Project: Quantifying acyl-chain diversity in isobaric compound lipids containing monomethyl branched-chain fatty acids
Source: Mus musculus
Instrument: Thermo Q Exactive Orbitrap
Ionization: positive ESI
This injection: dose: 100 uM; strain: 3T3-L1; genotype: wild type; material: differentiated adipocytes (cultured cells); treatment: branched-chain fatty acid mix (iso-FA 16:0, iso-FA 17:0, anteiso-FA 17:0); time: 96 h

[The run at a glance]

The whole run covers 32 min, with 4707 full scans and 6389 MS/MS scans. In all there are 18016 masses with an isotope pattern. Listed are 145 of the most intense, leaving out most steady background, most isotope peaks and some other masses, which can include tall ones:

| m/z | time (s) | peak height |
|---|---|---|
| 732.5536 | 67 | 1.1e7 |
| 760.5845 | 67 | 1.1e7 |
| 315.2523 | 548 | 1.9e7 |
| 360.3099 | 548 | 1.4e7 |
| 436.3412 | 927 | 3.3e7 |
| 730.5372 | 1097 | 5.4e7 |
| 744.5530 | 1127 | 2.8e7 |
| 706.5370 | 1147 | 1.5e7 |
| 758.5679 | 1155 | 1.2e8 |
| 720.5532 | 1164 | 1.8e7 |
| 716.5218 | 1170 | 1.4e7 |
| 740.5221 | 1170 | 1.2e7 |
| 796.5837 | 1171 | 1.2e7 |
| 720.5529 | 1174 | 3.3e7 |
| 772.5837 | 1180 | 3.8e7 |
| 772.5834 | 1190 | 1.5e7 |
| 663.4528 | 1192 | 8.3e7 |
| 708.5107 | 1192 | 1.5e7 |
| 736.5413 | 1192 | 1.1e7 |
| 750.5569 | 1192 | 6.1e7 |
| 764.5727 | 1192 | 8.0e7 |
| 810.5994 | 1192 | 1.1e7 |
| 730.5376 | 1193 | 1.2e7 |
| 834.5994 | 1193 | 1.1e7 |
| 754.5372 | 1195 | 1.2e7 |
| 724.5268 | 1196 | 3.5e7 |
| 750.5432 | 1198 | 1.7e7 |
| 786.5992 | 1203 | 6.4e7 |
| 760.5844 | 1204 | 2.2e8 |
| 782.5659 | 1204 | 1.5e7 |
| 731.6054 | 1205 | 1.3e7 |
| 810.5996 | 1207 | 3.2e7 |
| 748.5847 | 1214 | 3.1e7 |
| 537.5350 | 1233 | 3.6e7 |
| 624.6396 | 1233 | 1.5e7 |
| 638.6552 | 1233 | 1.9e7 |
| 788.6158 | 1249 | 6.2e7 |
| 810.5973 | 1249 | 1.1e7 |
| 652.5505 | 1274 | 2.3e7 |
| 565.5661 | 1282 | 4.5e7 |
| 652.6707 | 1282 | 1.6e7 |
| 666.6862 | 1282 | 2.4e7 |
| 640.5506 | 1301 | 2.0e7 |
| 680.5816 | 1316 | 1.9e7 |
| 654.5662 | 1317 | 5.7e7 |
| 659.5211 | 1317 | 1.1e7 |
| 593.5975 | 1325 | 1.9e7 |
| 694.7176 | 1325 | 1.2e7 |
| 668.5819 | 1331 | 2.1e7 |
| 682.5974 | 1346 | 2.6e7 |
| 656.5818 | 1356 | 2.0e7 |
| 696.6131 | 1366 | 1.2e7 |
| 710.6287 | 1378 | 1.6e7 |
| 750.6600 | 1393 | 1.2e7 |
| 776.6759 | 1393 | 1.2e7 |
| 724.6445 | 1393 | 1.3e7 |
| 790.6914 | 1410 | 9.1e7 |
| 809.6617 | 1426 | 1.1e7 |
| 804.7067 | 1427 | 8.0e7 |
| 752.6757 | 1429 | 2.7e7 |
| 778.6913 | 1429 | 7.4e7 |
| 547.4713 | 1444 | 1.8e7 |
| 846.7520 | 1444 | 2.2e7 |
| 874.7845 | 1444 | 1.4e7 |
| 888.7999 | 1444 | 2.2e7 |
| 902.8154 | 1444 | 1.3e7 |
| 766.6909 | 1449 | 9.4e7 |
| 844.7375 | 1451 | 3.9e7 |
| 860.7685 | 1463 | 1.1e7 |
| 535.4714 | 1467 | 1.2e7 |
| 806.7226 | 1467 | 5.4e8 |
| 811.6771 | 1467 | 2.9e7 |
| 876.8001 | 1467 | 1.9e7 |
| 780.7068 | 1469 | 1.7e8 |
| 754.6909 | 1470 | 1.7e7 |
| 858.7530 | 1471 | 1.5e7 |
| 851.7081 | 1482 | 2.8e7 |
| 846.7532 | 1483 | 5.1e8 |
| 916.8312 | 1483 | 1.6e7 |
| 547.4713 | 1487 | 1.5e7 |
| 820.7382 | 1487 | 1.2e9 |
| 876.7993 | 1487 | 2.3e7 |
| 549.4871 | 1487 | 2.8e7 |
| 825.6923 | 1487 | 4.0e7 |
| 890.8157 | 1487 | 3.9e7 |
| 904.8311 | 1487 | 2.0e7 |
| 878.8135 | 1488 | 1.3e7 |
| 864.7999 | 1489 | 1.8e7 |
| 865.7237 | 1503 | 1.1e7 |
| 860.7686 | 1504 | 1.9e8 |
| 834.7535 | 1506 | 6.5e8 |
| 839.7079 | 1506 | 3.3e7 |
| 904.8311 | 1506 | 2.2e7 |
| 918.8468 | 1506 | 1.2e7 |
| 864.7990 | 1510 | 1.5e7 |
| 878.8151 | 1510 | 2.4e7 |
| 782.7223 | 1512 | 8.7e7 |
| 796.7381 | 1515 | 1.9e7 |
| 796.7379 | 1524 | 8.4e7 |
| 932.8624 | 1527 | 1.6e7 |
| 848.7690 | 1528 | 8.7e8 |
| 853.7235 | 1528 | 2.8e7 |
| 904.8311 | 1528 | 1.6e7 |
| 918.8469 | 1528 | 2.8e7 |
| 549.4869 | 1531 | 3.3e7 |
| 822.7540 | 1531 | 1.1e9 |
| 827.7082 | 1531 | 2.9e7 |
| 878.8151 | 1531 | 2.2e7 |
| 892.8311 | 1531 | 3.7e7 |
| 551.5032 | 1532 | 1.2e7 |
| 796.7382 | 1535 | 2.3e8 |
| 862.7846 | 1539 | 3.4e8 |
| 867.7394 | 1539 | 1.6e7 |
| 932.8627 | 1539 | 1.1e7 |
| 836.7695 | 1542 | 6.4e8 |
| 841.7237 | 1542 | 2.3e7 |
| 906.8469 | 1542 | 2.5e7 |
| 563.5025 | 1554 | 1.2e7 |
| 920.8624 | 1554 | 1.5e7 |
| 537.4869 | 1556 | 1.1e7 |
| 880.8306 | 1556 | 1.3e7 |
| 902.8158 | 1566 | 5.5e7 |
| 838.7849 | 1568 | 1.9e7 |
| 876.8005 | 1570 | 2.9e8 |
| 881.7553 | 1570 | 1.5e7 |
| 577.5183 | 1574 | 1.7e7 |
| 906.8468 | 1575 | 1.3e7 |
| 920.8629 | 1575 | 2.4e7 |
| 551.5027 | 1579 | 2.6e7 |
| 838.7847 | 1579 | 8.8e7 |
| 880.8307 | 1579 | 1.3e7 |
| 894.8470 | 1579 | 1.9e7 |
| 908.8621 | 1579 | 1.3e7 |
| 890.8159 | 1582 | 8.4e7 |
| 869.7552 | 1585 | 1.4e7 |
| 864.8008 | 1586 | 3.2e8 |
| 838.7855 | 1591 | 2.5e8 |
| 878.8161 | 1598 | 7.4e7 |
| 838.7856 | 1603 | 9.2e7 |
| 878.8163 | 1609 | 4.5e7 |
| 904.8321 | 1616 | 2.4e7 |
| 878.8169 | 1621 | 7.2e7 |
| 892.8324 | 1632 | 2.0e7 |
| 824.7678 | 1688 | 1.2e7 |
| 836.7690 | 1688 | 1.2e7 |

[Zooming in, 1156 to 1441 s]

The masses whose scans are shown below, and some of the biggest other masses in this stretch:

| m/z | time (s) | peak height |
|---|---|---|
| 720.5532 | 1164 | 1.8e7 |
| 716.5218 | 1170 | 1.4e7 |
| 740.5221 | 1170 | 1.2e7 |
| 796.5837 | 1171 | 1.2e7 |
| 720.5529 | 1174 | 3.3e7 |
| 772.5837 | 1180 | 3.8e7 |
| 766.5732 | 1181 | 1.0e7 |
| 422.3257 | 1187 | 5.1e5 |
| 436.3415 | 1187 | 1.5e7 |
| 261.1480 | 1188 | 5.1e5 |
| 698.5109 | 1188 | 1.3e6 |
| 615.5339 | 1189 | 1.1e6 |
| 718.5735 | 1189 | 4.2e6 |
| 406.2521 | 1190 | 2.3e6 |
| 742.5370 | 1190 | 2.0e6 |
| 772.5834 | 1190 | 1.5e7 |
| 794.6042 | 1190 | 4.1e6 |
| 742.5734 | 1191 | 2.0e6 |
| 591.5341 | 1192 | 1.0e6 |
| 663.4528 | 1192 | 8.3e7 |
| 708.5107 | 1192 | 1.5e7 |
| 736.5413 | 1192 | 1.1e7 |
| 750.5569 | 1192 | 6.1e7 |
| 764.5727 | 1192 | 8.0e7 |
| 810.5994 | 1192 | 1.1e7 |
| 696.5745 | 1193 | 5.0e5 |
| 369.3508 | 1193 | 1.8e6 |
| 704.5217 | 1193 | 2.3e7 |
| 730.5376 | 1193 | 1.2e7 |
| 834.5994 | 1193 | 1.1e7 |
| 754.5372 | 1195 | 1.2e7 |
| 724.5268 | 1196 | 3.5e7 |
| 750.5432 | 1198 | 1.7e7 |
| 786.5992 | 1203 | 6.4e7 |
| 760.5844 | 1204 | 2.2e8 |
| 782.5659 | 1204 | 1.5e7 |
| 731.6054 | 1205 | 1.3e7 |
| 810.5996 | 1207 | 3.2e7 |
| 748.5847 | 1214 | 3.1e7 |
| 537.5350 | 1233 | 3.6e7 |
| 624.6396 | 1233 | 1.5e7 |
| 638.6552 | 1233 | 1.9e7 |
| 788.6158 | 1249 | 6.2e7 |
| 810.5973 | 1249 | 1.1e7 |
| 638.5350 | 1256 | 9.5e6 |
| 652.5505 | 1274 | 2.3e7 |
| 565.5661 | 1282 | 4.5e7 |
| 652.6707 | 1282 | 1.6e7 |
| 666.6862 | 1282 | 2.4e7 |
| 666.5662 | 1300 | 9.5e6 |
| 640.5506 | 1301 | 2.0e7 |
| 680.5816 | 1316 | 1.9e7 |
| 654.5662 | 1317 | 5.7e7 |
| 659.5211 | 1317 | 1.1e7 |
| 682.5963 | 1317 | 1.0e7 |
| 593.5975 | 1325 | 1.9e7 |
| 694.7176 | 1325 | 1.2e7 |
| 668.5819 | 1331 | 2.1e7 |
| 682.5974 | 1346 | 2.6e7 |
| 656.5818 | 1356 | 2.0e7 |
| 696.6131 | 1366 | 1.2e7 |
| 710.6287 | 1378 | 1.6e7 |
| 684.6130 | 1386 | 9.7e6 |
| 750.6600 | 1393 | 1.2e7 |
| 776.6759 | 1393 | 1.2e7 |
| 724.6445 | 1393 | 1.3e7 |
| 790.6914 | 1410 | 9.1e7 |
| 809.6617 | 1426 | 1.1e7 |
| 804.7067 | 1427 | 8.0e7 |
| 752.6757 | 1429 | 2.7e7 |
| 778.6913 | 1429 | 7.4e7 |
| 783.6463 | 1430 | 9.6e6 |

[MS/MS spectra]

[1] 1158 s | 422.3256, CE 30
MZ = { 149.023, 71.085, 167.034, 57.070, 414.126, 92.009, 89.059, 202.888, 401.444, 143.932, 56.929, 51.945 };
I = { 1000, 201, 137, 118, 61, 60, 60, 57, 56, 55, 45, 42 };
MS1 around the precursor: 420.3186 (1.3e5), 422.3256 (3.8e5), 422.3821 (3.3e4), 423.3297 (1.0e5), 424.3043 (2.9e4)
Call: Likely formula C25H40O4 ([M+NH4]+, ion C25H44NO4+). (p = 0.92). Class: Benzene and substituted derivatives.
Peak assignments:
- 57.070 = C4H9+
- 71.085 = C5H11+
- 149.023 = C8H5O3+
- 167.034 = C8H7O4+

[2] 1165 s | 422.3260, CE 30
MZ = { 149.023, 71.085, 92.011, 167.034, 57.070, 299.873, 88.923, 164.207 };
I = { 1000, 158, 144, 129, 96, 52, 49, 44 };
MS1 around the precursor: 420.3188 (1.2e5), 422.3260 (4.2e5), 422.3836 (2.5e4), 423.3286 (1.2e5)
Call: Likely formula C25H40O4 ([M+NH4]+, ion C25H44NO4+). (p = 0.93). Class: Benzene and substituted derivatives.
Peak assignments:
- 57.070 = C4H9+
- 71.085 = C5H11+
- 149.023 = C8H5O3+
- 167.034 = C8H7O4+

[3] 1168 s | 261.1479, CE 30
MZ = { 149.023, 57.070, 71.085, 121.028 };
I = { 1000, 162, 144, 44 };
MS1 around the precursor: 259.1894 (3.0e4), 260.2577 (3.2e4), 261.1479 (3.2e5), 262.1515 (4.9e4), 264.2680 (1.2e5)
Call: Ion formula C16H21O3+; adduct and structure open. (p = 1.00). Class: Benzene and substituted derivatives.
Peak assignments:
- 57.070 = C4H9+
- 71.085 = C5H11+
- 121.028 = C7H5O2+
- 149.023 = C8H5O3+

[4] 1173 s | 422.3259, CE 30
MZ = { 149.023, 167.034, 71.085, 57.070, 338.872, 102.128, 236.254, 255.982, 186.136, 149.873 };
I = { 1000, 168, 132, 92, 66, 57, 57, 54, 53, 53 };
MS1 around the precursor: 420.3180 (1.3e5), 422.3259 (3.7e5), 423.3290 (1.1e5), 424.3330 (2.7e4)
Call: Likely formula C25H40O4 ([M+NH4]+, ion C25H44NO4+). (p = 0.92). Class: Benzene and substituted derivatives.
Peak assignments:
- 57.070 = C4H9+
- 71.085 = C5H11+
- 149.023 = C8H5O3+
- 167.034 = C8H7O4+

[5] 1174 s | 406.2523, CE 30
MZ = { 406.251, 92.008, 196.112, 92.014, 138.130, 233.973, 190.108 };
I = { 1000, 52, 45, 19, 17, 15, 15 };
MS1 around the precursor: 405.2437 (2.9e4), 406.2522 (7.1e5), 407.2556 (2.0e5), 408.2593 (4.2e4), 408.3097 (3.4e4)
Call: Tentative composition C30H32N+. A better scan would help confirm this.

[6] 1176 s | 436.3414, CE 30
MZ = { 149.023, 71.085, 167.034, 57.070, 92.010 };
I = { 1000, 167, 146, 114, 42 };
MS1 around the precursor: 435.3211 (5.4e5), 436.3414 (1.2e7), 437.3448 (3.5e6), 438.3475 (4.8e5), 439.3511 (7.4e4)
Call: Likely formula C26H42O4 ([M+NH4]+, ion C26H46NO4+). (p = 0.93). Class: Benzene and substituted derivatives.
Peak assignments:
- 57.070 = C4H9+
- 71.085 = C5H11+
- 149.023 = C8H5O3+
- 167.034 = C8H7O4+
Structure candidates for C26H42O4 [M+NH4]+, most likely first:
- Dinonyl phthalate, CCCCCCCCCOC(=O)c1ccccc1C(=O)OCCCCCCCCC, p=11%
- Octyl decyl phthalate, CCCCCCCCCCOC(=O)c1ccccc1C(=O)OCCCCCCCC, p=5%
- 1-O-heptyl 2-O-undecyl benzene-1,2-dicarboxylate, CCCCCCCCCCCOC(=O)c1ccccc1C(=O)OCCCCCCC, p=4%
- bis(2-ethylheptyl) benzene-1,2-dicarboxylate, CCCCCC(CC)COC(=O)c1ccccc1C(=O)OCC(CC)CCCCC, p=3%
- something else, p=77%

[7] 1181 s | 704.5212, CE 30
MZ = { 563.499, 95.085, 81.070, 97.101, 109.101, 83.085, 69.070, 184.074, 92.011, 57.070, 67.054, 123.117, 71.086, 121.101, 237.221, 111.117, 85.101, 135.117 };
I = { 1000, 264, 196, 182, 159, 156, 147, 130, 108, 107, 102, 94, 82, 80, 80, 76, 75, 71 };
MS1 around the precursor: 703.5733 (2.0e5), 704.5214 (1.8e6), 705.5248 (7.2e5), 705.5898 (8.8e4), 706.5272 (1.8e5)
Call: Ion formula C38H75NO8P+; adduct and structure open. (p = 1.00). Class: Glycerophospholipids.
Peak assignments:
- 57.070 = C4H9+
- 67.054 = C5H7+
- 69.070 = C5H9+
- 71.086 = C5H11+
- 81.070 = C6H9+
- 83.085 = C6H11+
- 85.101 = C6H13+
- 95.085 = C7H11+
- 97.101 = C7H13+
- 109.101 = C8H13+
- 111.117 = C8H15+
- 121.101 = C9H13+
- 123.117 = C9H15+
- 135.117 = C10H15+
- 237.221 = C16H29O+

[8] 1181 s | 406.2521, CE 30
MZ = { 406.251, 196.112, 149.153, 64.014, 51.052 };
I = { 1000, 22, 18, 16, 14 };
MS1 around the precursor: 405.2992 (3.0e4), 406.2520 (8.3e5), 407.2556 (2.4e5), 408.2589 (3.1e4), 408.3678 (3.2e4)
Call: Tentative composition C30H32N+. A better scan would help confirm this.

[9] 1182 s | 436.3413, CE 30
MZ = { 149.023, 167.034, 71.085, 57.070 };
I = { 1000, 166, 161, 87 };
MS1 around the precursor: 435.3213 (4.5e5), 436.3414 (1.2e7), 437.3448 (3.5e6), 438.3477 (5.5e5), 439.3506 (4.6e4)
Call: Likely formula C26H42O4 ([M+NH4]+, ion C26H46NO4+). (p = 0.93). Class: Benzene and substituted derivatives.
Peak assignments:
- 57.070 = C4H9+
- 71.085 = C5H11+
- 149.023 = C8H5O3+
- 167.034 = C8H7O4+
Structure candidates for C26H42O4 [M+NH4]+, most likely first:
- Dinonyl phthalate, CCCCCCCCCOC(=O)c1ccccc1C(=O)OCCCCCCCCC, p=11%
- Octyl decyl phthalate, CCCCCCCCCCOC(=O)c1ccccc1C(=O)OCCCCCCCC, p=5%
- 1-O-heptyl 2-O-undecyl benzene-1,2-dicarboxylate, CCCCCCCCCCCOC(=O)c1ccccc1C(=O)OCCCCCCC, p=4%
- bis(2-ethylheptyl) benzene-1,2-dicarboxylate, CCCCCC(CC)COC(=O)c1ccccc1C(=O)OCC(CC)CCCCC, p=3%
- something else, p=77%

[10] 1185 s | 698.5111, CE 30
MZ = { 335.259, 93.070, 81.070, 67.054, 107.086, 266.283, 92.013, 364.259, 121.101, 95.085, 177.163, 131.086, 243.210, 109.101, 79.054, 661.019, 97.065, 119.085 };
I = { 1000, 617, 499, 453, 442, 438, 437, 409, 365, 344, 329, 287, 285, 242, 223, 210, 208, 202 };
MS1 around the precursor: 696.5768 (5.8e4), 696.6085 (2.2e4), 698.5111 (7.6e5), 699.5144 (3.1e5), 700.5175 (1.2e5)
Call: Ion formula C39H73NO7P+; adduct and structure open. (p = 0.99). Class: Glycerophospholipids.
Peak assignments:
- 67.054 = C5H7+
- 79.054 = C6H7+
- 81.070 = C6H9+
- 93.070 = C7H9+
- 95.085 = C7H11+
- 97.065 = C6H9O+
- 107.086 = C8H11+
- 109.101 = C8H13+
- 119.085 = C9H11+
- 121.101 = C9H13+
- 131.086 = C10H11+
- 177.163 = C13H21+
- 243.210 = C18H27+
- 266.283 = C18H36N+
- 335.259 = C24H33N+•
- 364.259 = C18H39NO4P+

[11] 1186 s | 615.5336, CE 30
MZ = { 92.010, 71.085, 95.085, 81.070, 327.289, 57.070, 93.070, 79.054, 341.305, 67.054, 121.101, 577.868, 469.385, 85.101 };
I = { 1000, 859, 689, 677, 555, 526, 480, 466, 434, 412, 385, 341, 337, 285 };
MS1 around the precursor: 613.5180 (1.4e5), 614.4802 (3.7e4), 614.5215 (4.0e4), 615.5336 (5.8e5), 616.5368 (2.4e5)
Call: Formula C40H70O4 ([M+H]+), rings plus double bonds: 6. No structure assigned.
Peak assignments:
- 57.070 = C4H9+
- 67.054 = C5H7+
- 71.085 = C5H11+
- 79.054 = C6H7+
- 81.070 = C6H9+
- 85.101 = C6H13+
- 93.070 = C7H9+
- 95.085 = C7H11+
- 121.101 = C9H13+
- 327.289 = C20H39O3+
- 341.305 = C21H41O3+

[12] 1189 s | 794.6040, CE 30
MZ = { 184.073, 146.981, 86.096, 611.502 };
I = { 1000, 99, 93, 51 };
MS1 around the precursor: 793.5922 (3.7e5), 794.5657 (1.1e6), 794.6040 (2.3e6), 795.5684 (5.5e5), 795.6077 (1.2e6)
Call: Likely formula C46H84NO7P ([M+H]+, ion C46H85NO7P+). (p = 0.95). Class: Glycerophospholipids.
Peak assignments:
- 86.096 = C5H12N+
- 184.073 = C5H15NO4P+
- 611.502 = C40H67O4+

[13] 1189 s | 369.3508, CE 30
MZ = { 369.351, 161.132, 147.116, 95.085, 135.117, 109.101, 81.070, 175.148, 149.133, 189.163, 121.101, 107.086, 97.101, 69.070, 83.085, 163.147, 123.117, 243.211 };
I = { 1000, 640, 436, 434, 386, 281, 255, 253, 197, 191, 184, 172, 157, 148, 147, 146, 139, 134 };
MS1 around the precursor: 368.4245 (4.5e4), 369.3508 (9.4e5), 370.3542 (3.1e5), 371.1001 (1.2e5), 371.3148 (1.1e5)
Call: Ion formula C27H45+; adduct and structure open. (p = 1.00). Class: Steroids and steroid derivatives.
Peak assignments:
- 69.070 = C5H9+
- 81.070 = C6H9+
- 83.085 = C6H11+
- 95.085 = C7H11+
- 97.101 = C7H13+
- 107.086 = C8H11+
- 109.101 = C8H13+
- 121.101 = C9H13+
- 123.117 = C9H15+
- 135.117 = C10H15+
- 147.116 = C11H15+
- 149.133 = C11H17+
- 161.132 = C12H17+
- 163.147 = C12H19+
- 175.148 = C13H19+
- 189.163 = C14H21+
- 243.211 = C18H27+
- 369.351 = C27H45+ (precursor)

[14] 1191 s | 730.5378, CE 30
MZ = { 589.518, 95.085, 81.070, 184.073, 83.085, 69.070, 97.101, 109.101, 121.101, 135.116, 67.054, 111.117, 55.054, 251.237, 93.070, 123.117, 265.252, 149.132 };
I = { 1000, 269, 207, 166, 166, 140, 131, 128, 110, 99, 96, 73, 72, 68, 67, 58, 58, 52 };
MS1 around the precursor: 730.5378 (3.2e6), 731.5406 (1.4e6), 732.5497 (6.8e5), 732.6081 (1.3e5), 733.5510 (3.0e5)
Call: Ion formula C40H77NO8P+; adduct and structure open. (p = 1.00). Class: Glycerophospholipids.
Peak assignments:
- 55.054 = C4H7+
- 67.054 = C5H7+
- 69.070 = C5H9+
- 81.070 = C6H9+
- 83.085 = C6H11+
- 93.070 = C7H9+
- 95.085 = C7H11+
- 97.101 = C7H13+
- 109.101 = C8H13+
- 111.117 = C8H15+
- 121.101 = C9H13+
- 123.117 = C9H15+
- 135.116 = C10H15+
- 149.132 = C11H17+
- 184.073 = C5H15NO4P+
- 251.237 = C17H31O+
- 265.252 = C18H33O+
- 589.518 = C38H69O4+

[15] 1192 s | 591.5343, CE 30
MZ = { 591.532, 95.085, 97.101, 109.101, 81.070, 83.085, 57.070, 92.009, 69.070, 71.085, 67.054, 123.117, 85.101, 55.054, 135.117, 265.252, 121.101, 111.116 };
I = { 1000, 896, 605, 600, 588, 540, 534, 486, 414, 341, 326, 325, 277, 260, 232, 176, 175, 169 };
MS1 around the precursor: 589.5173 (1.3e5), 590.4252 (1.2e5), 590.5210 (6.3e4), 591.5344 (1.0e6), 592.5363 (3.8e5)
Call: Likely formula C38H72O5 ([M+H-H2O]+, ion C38H71O4+). (p = 0.95). Class: Glycerolipids.
Peak assignments:
- 55.054 = C4H7+
- 57.070 = C4H9+
- 67.054 = C5H7+
- 69.070 = C5H9+
- 71.085 = C5H11+
- 81.070 = C6H9+
- 83.085 = C6H11+
- 85.101 = C6H13+
- 95.085 = C7H11+
- 97.101 = C7H13+
- 109.101 = C8H13+
- 111.116 = C8H15+
- 121.101 = C9H13+
- 123.117 = C9H15+
- 135.117 = C10H15+
- 265.252 = C18H33O+
- 591.532 = C38H71O4+ (precursor)

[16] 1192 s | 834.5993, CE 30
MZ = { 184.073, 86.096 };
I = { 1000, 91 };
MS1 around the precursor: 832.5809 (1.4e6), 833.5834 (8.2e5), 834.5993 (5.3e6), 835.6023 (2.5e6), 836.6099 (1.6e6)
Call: [M+H]+ of PC 40:6, C48H84NO8P. (p = 0.98).
Peak assignments:
- 86.096 = C5H12N+
- 184.073 = C5H15NO4P+

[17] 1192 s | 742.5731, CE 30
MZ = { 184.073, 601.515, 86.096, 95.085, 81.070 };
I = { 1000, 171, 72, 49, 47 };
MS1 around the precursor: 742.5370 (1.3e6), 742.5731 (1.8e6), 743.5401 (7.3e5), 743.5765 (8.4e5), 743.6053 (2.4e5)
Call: Lipid: PC O-34:3 (C42H80NO7P, [M+H]+).
Peak assignments:
- 81.070 = C6H9+
- 86.096 = C5H12N+
- 95.085 = C7H11+
- 184.073 = C5H15NO4P+

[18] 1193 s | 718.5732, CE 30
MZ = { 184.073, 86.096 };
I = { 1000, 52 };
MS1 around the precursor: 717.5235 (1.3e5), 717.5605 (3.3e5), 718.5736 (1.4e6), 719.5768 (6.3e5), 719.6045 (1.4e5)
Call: [M+H]+ of PC O-32:1, C40H80NO7P (rule-based lipid annotation).
Peak assignments:
- 86.096 = C5H12N+
- 184.073 = C5H15NO4P+

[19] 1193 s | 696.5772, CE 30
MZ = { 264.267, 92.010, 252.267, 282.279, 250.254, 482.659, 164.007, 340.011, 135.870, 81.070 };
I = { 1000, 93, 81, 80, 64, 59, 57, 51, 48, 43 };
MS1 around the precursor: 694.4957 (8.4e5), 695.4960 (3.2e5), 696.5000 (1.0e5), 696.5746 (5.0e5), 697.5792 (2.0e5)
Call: [M+H-H2O]+ of HexCer 35:1;O2, C41H79NO8. (p = 0.91).
Peak assignments:
- 81.070 = C6H9+
- 252.267 = C17H34N+
- 264.267 = C18H34N+
- 282.279 = C18H36NO+

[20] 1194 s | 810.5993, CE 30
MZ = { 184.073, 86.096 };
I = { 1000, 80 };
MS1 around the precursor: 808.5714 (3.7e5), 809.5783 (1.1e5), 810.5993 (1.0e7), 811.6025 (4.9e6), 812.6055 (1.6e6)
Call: Likely formula C46H84NO8P ([M+H]+, ion C46H85NO8P+). (p = 0.93). Class: Glycerophospholipids.
Peak assignments:
- 86.096 = C5H12N+
- 184.073 = C5H15NO4P+

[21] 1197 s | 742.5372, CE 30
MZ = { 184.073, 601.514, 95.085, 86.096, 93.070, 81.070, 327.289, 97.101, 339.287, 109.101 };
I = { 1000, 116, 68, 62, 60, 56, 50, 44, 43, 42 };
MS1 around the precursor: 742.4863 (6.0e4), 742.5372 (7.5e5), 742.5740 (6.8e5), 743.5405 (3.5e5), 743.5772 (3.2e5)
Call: Ion formula C41H77NO8P+; adduct and structure open. (p = 1.00). Class: Glycerophospholipids.
Peak assignments:
- 81.070 = C6H9+
- 86.096 = C5H12N+
- 93.070 = C7H9+
- 95.085 = C7H11+
- 97.101 = C7H13+
- 109.101 = C8H13+
- 184.073 = C5H15NO4P+
- 327.289 = C20H39O3+

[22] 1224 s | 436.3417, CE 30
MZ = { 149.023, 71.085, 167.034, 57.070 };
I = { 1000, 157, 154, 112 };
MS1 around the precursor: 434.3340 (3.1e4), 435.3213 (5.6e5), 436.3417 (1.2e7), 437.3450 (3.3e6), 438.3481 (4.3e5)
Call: Likely formula C26H42O4 ([M+NH4]+, ion C26H46NO4+). (p = 0.93). Class: Benzene and substituted derivatives.
Peak assignments:
- 57.070 = C4H9+
- 71.085 = C5H11+
- 149.023 = C8H5O3+
- 167.034 = C8H7O4+
Structure candidates for C26H42O4 [M+NH4]+, most likely first:
- Dinonyl phthalate, CCCCCCCCCOC(=O)c1ccccc1C(=O)OCCCCCCCCC, p=11%
- Octyl decyl phthalate, CCCCCCCCCCOC(=O)c1ccccc1C(=O)OCCCCCCCC, p=5%
- 1-O-heptyl 2-O-undecyl benzene-1,2-dicarboxylate, CCCCCCCCCCCOC(=O)c1ccccc1C(=O)OCCCCCCC, p=4%
- bis(2-ethylheptyl) benzene-1,2-dicarboxylate, CCCCCC(CC)COC(=O)c1ccccc1C(=O)OCC(CC)CCCCC, p=3%
- something else, p=77%

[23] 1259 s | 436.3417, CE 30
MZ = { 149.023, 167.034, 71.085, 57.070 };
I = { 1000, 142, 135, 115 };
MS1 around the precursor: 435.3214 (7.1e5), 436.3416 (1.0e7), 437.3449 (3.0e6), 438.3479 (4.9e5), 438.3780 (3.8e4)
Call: Likely formula C26H42O4 ([M+NH4]+, ion C26H46NO4+). (p = 0.93). Class: Benzene and substituted derivatives.
Peak assignments:
- 57.070 = C4H9+
- 71.085 = C5H11+
- 149.023 = C8H5O3+
- 167.034 = C8H7O4+
Structure candidates for C26H42O4 [M+NH4]+, most likely first:
- Dinonyl phthalate, CCCCCCCCCOC(=O)c1ccccc1C(=O)OCCCCCCCCC, p=11%
- Octyl decyl phthalate, CCCCCCCCCCOC(=O)c1ccccc1C(=O)OCCCCCCCC, p=5%
- 1-O-heptyl 2-O-undecyl benzene-1,2-dicarboxylate, CCCCCCCCCCCOC(=O)c1ccccc1C(=O)OCCCCCCC, p=4%
- bis(2-ethylheptyl) benzene-1,2-dicarboxylate, CCCCCC(CC)COC(=O)c1ccccc1C(=O)OCC(CC)CCCCC, p=3%
- something else, p=77%

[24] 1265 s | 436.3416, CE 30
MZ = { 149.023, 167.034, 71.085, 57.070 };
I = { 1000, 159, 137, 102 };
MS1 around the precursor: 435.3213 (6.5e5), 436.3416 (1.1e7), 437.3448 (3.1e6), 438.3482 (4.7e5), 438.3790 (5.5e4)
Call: Likely formula C26H42O4 ([M+NH4]+, ion C26H46NO4+). (p = 0.93). Class: Benzene and substituted derivatives.
Peak assignments:
- 57.070 = C4H9+
- 71.085 = C5H11+
- 149.023 = C8H5O3+
- 167.034 = C8H7O4+
Structure candidates for C26H42O4 [M+NH4]+, most likely first:
- Dinonyl phthalate, CCCCCCCCCOC(=O)c1ccccc1C(=O)OCCCCCCCCC, p=11%
- Octyl decyl phthalate, CCCCCCCCCCOC(=O)c1ccccc1C(=O)OCCCCCCCC, p=5%
- 1-O-heptyl 2-O-undecyl benzene-1,2-dicarboxylate, CCCCCCCCCCCOC(=O)c1ccccc1C(=O)OCCCCCCC, p=4%
- bis(2-ethylheptyl) benzene-1,2-dicarboxylate, CCCCCC(CC)COC(=O)c1ccccc1C(=O)OCC(CC)CCCCC, p=3%
- something else, p=77%

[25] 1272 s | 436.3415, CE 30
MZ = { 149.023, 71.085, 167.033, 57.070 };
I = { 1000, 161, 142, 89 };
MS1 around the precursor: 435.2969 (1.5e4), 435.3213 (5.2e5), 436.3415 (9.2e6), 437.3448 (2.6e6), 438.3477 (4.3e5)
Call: Likely formula C26H42O4 ([M+NH4]+, ion C26H46NO4+). (p = 0.93). Class: Benzene and substituted derivatives.
Peak assignments:
- 57.070 = C4H9+
- 71.085 = C5H11+
- 149.023 = C8H5O3+
- 167.033 = C8H7O4+
Structure candidates for C26H42O4 [M+NH4]+, most likely first:
- Dinonyl phthalate, CCCCCCCCCOC(=O)c1ccccc1C(=O)OCCCCCCCCC, p=11%
- Octyl decyl phthalate, CCCCCCCCCCOC(=O)c1ccccc1C(=O)OCCCCCCCC, p=5%
- 1-O-heptyl 2-O-undecyl benzene-1,2-dicarboxylate, CCCCCCCCCCCOC(=O)c1ccccc1C(=O)OCCCCCCC, p=4%
- bis(2-ethylheptyl) benzene-1,2-dicarboxylate, CCCCCC(CC)COC(=O)c1ccccc1C(=O)OCC(CC)CCCCC, p=3%
- something else, p=77%

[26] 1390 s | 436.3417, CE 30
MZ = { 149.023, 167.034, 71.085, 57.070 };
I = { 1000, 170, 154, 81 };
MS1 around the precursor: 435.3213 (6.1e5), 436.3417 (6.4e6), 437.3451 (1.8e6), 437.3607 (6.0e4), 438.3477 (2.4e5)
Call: Likely formula C26H42O4 ([M+NH4]+, ion C26H46NO4+). (p = 0.93). Class: Benzene and substituted derivatives.
Peak assignments:
- 57.070 = C4H9+
- 71.085 = C5H11+
- 149.023 = C8H5O3+
- 167.034 = C8H7O4+
Structure candidates for C26H42O4 [M+NH4]+, most likely first:
- Dinonyl phthalate, CCCCCCCCCOC(=O)c1ccccc1C(=O)OCCCCCCCCC, p=11%
- Octyl decyl phthalate, CCCCCCCCCCOC(=O)c1ccccc1C(=O)OCCCCCCCC, p=5%
- 1-O-heptyl 2-O-undecyl benzene-1,2-dicarboxylate, CCCCCCCCCCCOC(=O)c1ccccc1C(=O)OCCCCCCC, p=4%
- bis(2-ethylheptyl) benzene-1,2-dicarboxylate, CCCCCC(CC)COC(=O)c1ccccc1C(=O)OCC(CC)CCCCC, p=3%
- something else, p=77%

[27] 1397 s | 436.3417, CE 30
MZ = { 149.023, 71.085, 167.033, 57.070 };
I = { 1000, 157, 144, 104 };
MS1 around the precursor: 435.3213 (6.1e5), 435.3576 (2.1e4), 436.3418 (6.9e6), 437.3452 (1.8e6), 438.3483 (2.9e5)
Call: Likely formula C26H42O4 ([M+NH4]+, ion C26H46NO4+). (p = 0.93). Class: Benzene and substituted derivatives.
Peak assignments:
- 57.070 = C4H9+
- 71.085 = C5H11+
- 149.023 = C8H5O3+
- 167.033 = C8H7O4+
Structure candidates for C26H42O4 [M+NH4]+, most likely first:
- Dinonyl phthalate, CCCCCCCCCOC(=O)c1ccccc1C(=O)OCCCCCCCCC, p=11%
- Octyl decyl phthalate, CCCCCCCCCCOC(=O)c1ccccc1C(=O)OCCCCCCCC, p=5%
- 1-O-heptyl 2-O-undecyl benzene-1,2-dicarboxylate, CCCCCCCCCCCOC(=O)c1ccccc1C(=O)OCCCCCCC, p=4%
- bis(2-ethylheptyl) benzene-1,2-dicarboxylate, CCCCCC(CC)COC(=O)c1ccccc1C(=O)OCC(CC)CCCCC, p=3%
- something else, p=77%

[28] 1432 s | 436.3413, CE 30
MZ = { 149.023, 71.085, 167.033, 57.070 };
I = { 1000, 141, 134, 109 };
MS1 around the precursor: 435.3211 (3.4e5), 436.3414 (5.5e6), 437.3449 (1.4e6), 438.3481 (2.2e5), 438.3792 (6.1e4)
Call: Likely formula C26H42O4 ([M+NH4]+, ion C26H46NO4+). (p = 0.93). Class: Benzene and substituted derivatives.
Peak assignments:
- 57.070 = C4H9+
- 71.085 = C5H11+
- 149.023 = C8H5O3+
- 167.033 = C8H7O4+
Structure candidates for C26H42O4 [M+NH4]+, most likely first:
- Dinonyl phthalate, CCCCCCCCCOC(=O)c1ccccc1C(=O)OCCCCCCCCC, p=11%
- Octyl decyl phthalate, CCCCCCCCCCOC(=O)c1ccccc1C(=O)OCCCCCCCC, p=5%
- 1-O-heptyl 2-O-undecyl benzene-1,2-dicarboxylate, CCCCCCCCCCCOC(=O)c1ccccc1C(=O)OCCCCCCC, p=4%
- bis(2-ethylheptyl) benzene-1,2-dicarboxylate, CCCCCC(CC)COC(=O)c1ccccc1C(=O)OCC(CC)CCCCC, p=3%
- something else, p=77%

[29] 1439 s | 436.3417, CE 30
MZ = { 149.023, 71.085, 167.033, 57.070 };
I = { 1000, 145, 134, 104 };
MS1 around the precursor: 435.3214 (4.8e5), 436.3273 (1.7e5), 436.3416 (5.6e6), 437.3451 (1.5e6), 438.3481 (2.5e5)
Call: Likely formula C26H42O4 ([M+NH4]+, ion C26H46NO4+). (p = 0.93). Class: Benzene and substituted derivatives.
Peak assignments:
- 57.070 = C4H9+
- 71.085 = C5H11+
- 149.023 = C8H5O3+
- 167.033 = C8H7O4+
Structure candidates for C26H42O4 [M+NH4]+, most likely first:
- Dinonyl phthalate, CCCCCCCCCOC(=O)c1ccccc1C(=O)OCCCCCCCCC, p=11%
- Octyl decyl phthalate, CCCCCCCCCCOC(=O)c1ccccc1C(=O)OCCCCCCCC, p=5%
- 1-O-heptyl 2-O-undecyl benzene-1,2-dicarboxylate, CCCCCCCCCCCOC(=O)c1ccccc1C(=O)OCCCCCCC, p=4%
- bis(2-ethylheptyl) benzene-1,2-dicarboxylate, CCCCCC(CC)COC(=O)c1ccccc1C(=O)OCC(CC)CCCCC, p=3%
- something else, p=77%

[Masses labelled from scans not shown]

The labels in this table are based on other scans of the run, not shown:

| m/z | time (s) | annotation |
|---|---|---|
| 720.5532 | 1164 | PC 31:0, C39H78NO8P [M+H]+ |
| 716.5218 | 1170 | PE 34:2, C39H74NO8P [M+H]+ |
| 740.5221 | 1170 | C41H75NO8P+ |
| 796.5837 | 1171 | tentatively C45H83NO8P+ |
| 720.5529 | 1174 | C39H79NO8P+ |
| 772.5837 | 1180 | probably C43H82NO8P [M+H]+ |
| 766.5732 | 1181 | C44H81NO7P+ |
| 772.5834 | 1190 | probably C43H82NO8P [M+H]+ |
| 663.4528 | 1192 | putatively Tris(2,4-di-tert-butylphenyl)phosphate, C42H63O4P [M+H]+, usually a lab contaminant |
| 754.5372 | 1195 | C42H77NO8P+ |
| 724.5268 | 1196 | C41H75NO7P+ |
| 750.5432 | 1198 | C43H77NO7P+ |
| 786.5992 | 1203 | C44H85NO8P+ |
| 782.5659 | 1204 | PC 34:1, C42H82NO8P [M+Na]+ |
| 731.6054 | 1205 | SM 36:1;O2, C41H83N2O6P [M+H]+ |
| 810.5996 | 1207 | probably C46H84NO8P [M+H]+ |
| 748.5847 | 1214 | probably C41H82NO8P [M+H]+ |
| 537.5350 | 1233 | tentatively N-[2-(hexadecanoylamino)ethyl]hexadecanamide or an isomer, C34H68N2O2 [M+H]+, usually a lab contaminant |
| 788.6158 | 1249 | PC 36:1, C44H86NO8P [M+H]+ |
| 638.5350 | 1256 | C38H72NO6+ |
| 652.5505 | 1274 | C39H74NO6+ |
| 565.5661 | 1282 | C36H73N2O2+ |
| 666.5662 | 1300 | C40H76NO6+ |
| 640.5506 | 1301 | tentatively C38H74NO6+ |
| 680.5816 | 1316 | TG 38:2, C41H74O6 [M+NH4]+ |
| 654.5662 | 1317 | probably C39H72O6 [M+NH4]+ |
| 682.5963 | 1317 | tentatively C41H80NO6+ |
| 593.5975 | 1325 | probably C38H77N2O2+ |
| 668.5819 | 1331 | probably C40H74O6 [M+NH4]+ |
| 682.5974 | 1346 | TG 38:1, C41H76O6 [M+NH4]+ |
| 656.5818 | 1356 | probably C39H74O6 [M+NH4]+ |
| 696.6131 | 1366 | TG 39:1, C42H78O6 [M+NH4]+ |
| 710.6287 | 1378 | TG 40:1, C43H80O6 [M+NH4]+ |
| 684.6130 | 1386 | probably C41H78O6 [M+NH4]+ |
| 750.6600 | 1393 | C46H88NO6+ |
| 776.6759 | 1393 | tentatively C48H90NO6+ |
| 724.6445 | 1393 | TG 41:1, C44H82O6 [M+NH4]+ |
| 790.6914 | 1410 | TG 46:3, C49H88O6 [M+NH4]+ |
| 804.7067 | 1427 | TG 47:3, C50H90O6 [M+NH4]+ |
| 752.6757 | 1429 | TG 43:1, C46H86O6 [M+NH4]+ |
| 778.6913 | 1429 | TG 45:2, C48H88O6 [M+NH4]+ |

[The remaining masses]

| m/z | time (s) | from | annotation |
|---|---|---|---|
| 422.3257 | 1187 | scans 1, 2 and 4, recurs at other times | probably C25H40O4 [M+NH4]+ (perhaps background, or a peak's tail) |
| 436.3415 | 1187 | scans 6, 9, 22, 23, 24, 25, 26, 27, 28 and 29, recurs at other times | probably C26H42O4 [M+NH4]+ (perhaps background, or a peak's tail) |
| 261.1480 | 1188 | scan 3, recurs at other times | C16H21O3+ (perhaps background, or a peak's tail) |
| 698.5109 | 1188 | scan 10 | C39H73NO7P+ |
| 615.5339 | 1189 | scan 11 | probably C40H70O4 [M+H]+ |
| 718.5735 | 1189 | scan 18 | PC O-32:1, C40H80NO7P [M+H]+ |
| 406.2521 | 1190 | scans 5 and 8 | tentatively C30H32N+ |
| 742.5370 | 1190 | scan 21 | C41H77NO8P+ |
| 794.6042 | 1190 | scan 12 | probably C46H84NO7P [M+H]+ |
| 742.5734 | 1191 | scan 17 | PC O-34:3, C42H80NO7P [M+H]+ |
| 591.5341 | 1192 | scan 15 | probably C38H72O5 [M+H-H2O]+ |
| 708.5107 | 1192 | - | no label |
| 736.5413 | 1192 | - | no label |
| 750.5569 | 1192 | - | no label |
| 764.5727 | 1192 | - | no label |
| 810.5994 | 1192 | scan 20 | probably C46H84NO8P [M+H]+ |
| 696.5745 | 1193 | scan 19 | HexCer 35:1;O2, C41H79NO8 [M+H-H2O]+ |
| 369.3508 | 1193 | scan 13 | C27H45+ |
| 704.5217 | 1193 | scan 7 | C38H75NO8P+ |
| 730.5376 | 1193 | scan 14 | C40H77NO8P+ |
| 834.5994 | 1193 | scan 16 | PC 40:6, C48H84NO8P [M+H]+ |
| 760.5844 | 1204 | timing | probably [M+H]+ of the molecule that gives 782.5659 (PC 34:1) |
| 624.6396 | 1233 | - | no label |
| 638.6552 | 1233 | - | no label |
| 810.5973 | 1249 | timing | probably [M+Na]+ of the molecule that gives 788.6158 (PC 36:1) |
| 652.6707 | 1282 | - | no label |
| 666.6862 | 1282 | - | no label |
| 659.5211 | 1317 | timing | probably [M+Na]+ of the molecule that gives 654.5662 (C39H72O6) |
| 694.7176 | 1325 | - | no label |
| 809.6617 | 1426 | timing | probably [M+Na]+ of the molecule that gives 804.7067 (TG 47:3) |
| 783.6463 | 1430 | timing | probably [M+Na]+ of the molecule that gives 778.6913 (TG 45:2) |

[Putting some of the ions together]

- At 1204 s, 2 masses probably come from one molecule, PC 34:1 (C42H82NO8P): 782.5659 [M+Na]+ and 760.5844 [M+H]+.
- At 1249 s, 2 masses probably come from one molecule, PC 36:1 (C44H86NO8P): 788.6158 [M+H]+ and 810.5973 [M+Na]+.
- At 1317 s, 2 masses probably come from one molecule, C39H72O6: 654.5662 [M+NH4]+ and 659.5211 [M+Na]+.
- At 1427 s, 2 masses probably come from one molecule, TG 47:3 (C50H90O6): 804.7067 [M+NH4]+ and 809.6617 [M+Na]+.
- At 1429 s, 2 masses probably come from one molecule, TG 45:2 (C48H88O6): 778.6913 [M+NH4]+ and 783.6463 [M+Na]+.